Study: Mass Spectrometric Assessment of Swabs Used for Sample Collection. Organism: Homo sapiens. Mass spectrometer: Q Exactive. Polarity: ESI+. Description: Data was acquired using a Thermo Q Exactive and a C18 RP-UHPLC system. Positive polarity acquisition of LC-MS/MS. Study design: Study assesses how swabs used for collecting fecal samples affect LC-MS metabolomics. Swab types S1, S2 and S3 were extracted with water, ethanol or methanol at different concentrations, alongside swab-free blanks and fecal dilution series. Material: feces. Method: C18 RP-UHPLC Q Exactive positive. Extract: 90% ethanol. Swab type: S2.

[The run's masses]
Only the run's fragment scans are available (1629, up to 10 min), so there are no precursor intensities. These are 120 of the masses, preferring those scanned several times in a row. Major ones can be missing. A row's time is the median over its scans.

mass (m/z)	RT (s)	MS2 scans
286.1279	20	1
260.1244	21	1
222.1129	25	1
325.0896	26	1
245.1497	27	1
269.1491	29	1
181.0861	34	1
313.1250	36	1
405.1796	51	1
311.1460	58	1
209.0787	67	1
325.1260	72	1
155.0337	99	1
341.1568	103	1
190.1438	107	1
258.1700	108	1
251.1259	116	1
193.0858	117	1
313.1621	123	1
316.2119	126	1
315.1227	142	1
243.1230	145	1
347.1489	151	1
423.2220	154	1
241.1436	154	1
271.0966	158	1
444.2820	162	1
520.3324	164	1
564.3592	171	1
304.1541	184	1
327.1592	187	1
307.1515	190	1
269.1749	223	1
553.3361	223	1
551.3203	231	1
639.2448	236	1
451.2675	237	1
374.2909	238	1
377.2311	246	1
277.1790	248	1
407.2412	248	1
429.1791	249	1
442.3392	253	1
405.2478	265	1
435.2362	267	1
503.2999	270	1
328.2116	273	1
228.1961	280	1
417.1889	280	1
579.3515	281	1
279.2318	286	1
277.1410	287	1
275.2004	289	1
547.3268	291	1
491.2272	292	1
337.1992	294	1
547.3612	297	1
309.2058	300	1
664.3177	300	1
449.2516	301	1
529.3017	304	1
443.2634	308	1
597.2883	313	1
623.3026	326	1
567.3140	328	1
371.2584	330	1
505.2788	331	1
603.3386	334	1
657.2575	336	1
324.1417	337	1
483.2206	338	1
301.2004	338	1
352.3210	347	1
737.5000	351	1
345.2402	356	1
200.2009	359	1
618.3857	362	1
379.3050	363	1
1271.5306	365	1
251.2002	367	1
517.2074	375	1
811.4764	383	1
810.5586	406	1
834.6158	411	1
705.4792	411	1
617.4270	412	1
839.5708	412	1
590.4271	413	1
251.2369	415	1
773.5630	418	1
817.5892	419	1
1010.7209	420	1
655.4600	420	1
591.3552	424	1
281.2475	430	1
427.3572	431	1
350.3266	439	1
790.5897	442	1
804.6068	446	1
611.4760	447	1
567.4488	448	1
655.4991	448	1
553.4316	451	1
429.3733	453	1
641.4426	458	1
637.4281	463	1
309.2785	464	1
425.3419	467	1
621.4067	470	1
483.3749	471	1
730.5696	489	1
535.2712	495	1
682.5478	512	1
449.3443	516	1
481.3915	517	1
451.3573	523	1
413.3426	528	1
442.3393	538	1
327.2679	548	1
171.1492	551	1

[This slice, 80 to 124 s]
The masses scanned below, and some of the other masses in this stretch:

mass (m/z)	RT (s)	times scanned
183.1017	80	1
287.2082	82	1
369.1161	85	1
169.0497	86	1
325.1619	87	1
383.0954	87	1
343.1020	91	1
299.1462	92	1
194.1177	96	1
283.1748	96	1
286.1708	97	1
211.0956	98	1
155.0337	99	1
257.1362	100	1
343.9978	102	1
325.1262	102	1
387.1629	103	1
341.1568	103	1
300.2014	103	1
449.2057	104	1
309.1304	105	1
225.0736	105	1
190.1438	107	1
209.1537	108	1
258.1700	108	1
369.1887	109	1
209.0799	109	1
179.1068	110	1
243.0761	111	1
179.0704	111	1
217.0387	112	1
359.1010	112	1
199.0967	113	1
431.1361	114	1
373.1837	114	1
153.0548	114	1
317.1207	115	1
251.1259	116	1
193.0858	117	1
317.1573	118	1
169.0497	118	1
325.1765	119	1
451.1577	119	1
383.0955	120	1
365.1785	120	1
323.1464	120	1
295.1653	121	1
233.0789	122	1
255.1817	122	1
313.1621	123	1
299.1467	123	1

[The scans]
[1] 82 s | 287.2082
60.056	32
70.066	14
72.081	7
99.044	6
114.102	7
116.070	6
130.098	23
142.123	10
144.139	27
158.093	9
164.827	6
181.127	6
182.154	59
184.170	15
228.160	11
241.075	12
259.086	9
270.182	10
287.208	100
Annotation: Fragments: 182.154 C11H20NO+, 144.139 C8H18NO+, 130.098 C5H12N3O+. Likely formula C13H26N4O3 ([M+H]+, ion C13H27N4O3+). Likely class: Carboxylic acids and derivatives.

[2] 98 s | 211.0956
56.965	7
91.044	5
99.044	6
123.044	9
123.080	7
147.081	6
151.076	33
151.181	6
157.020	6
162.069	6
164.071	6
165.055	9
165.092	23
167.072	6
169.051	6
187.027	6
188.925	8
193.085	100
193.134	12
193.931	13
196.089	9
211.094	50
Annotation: Tentative composition C11H15O4+. This scan alone may not settle the call.

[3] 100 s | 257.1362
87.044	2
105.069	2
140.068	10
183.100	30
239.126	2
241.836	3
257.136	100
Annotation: Likely formula C11H22O5 ([M+Na]+, ion C11H22NaO5+).

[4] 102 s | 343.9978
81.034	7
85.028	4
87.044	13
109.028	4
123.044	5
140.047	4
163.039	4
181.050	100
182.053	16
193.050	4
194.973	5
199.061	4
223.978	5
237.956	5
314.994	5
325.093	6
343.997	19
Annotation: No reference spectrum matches. No formula scored well. Small ions: 123.044 C7H7O2+, 87.044 C4H7O2+, 81.034 C5H5O+.

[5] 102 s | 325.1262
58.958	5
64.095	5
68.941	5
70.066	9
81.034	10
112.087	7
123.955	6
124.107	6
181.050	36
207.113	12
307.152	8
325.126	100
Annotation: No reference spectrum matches. No formula scored well. Small ions: 81.034 C5H5O+, 70.066 C4H8N+. Commonly read as 70.066 (proline immonium), though other structures fit.

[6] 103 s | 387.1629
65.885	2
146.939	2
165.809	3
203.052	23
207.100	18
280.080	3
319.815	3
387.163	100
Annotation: Fragments: 207.100 C10H16NaO3+, 203.052 C6H12NaO6+. Tentative composition C16H28NaO9+.

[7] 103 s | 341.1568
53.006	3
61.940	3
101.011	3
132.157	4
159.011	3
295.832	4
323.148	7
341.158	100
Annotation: Tentative composition C15H26NaO7+. This scan alone may not settle the call.

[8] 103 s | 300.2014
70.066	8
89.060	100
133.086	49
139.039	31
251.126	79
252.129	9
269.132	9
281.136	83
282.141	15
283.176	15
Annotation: Fragment formulas: 283.176 C12H27O7+, 139.039 C7H7O3+, 133.086 C6H13O3+, 89.060 C4H9O2+. [M+NH4]+ of C12H26O7, probably Hexaethylene glycol, OCCOCCOCCOCCOCCOCCO. Likely class: Organooxygen compounds.
Structure candidates for C12H26O7 [M+NH4]+, most likely first: Hexaethylene glycol, OCCOCCOCCOCCOCCOCCO, p=80%; none of these, p=20%

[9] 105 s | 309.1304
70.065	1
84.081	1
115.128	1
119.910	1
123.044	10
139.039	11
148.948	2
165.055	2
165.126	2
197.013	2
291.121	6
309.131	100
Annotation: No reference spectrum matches. No formula scored well. Mass differences fit H2O to 291.121. Small ions: 139.039 C7H7O3+, 123.044 C7H7O2+, 84.081 C5H10N+, 70.065 C4H8N+.

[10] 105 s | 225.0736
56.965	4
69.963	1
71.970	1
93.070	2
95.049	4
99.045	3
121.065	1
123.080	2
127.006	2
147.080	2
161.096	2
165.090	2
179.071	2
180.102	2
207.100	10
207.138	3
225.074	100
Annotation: Tentative composition C9H14NaO5+. Another ion of the same compound would help confirm this.

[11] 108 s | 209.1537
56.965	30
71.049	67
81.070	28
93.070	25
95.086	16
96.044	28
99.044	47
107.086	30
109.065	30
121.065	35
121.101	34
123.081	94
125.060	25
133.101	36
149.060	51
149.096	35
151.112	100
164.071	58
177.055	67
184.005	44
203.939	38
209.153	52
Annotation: Assigned product ions: 151.112 C10H15O+, 133.101 C10H13+, 123.081 C8H11O+, 121.065 C8H9O+, 99.044 C5H7O2+, 71.049 C4H7O+. Likely formula C13H20O2 ([M+H]+, ion C13H21O2+).

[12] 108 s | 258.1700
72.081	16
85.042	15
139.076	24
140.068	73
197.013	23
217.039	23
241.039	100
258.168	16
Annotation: Fragment formulas: 139.076 C8H11O2+, 72.081 C4H10N+. Tentative composition C13H24NO4+.

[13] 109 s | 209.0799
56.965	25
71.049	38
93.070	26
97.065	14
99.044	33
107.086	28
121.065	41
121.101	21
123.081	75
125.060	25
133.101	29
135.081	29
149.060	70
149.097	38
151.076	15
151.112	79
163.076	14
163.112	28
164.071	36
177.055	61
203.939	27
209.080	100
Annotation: Tentative composition C11H13O4+. This scan alone may not settle the call.
Structure candidates for C11H14O5 [M+H-H2O]+, most likely first: Genipin, COC(=O)C1=COC(O)C2C(CO)=CCC12, p=20%; COC(=O)C1=COC(O)C2C(OC)=CCC12, p=3%; none of these, p=77%

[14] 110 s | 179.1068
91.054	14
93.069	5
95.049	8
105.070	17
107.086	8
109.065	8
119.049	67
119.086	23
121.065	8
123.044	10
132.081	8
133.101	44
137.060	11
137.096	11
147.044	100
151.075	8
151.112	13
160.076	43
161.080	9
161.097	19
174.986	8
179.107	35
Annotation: Assigned ions: 161.097 C11H13O+, 133.101 C10H13+, 119.086 C9H11+, 119.049 C8H7O+. Composition C11H15O2+; not identified further.

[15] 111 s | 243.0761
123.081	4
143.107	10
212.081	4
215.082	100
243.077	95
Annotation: Likely formula C13H10N2O3 ([M+H]+, ion C13H11N2O3+).

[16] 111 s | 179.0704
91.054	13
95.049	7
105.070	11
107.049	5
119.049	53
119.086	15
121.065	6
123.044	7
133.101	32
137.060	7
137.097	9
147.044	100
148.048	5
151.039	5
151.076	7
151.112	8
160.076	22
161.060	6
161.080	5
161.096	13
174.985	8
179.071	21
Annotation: Peaks explained: 147.044 C9H7O2+, 119.049 C8H7O+, 105.070 C8H9+, 91.054 C7H7+. Tentatively Methyl 4-hydroxycinnamate, COC(=O)C=Cc1ccc(O)cc1 or a related isomer (C10H10O3, [M+H]+).
Structure candidates for C10H10O3 [M+H]+, most likely first: Methyl 4-hydroxycinnamate, COC(=O)C=Cc1ccc(O)cc1, p=39%; Coniferyl aldehyde, COc1cc(C=CC=O)ccc1O, p=7%; none of these, p=54%

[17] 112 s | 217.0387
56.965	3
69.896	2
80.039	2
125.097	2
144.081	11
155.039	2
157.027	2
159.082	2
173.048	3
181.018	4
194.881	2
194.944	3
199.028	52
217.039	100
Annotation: Reads as metal adduct ion.

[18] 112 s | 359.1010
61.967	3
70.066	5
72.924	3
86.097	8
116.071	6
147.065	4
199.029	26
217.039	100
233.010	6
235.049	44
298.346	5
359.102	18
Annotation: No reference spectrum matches. No formula scored well. Small ions: 116.071 C5H10NO2+, 86.097 C5H12N+.

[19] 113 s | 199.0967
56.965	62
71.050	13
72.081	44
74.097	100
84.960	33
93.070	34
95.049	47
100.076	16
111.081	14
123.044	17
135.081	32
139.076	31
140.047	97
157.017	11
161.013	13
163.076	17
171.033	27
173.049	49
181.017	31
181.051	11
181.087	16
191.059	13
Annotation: Composition C10H15O4+; not identified further. This scan alone may not settle the call.

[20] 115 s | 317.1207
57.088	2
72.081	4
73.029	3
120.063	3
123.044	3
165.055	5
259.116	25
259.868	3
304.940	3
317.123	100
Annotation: Assigned product ions: 259.116 C10H20NaO6+, 165.055 C9H9O3+, 123.044 C7H7O2+, 73.029 C3H5O2+. Tentative composition C12H22NaO8+. Likely class: Carboxylic acids and derivatives.

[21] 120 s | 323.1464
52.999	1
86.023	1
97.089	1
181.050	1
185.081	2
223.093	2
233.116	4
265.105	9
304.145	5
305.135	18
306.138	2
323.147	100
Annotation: Assigned product ions: 305.135 C15H22NaO5+, 265.105 C12H18NaO5+, 233.116 C12H18NaO3+. Likely formula C15H24O6 ([M+Na]+, ion C15H24NaO6+).

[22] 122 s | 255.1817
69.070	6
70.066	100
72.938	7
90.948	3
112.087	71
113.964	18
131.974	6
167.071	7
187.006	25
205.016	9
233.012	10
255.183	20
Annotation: Composition C12H23N4O2+; not identified further. Another ion of the same compound would help confirm this.

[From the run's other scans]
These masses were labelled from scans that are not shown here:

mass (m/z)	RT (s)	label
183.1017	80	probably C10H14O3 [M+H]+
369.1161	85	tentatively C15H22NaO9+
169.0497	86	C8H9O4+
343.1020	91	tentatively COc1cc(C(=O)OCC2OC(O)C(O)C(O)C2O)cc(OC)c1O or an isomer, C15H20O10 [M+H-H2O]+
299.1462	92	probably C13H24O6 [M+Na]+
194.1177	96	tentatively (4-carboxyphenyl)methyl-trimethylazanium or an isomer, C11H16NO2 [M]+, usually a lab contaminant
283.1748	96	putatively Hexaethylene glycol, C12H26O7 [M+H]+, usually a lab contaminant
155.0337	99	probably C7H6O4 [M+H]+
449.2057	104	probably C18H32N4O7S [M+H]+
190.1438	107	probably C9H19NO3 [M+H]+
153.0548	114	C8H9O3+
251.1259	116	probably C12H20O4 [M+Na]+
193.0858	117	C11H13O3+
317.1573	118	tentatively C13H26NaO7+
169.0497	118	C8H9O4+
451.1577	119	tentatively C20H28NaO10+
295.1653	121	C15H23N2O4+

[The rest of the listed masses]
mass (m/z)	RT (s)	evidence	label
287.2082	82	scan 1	probably C13H26N4O3 [M+H]+
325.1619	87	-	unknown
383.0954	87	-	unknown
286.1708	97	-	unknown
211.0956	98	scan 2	tentatively C11H15O4+
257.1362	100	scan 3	probably C11H22O5 [M+Na]+
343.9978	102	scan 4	unknown
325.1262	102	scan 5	unknown
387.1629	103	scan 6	tentatively C16H28NaO9+
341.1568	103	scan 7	tentatively C15H26NaO7+
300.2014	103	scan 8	likely Hexaethylene glycol, C12H26O7 [M+NH4]+, usually a lab contaminant
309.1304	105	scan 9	unknown
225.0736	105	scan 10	tentatively C9H14NaO5+
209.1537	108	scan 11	probably C13H20O2 [M+H]+
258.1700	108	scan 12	tentatively C13H24NO4+
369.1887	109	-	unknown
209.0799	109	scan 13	tentatively C11H13O4+
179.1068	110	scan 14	C11H15O2+
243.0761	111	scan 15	probably C13H10N2O3 [M+H]+
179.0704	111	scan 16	tentatively Methyl 4-hydroxycinnamate or an isomer, C10H10O3 [M+H]+
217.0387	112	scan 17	probably a metal adduct ion
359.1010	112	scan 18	unknown
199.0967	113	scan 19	probably C10H15O4+
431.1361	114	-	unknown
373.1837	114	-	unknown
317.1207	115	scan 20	tentatively C12H22NaO8+
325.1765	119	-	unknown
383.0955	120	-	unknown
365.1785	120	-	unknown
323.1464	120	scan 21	probably C15H24O6 [M+Na]+
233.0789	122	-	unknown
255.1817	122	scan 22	probably C12H23N4O2+
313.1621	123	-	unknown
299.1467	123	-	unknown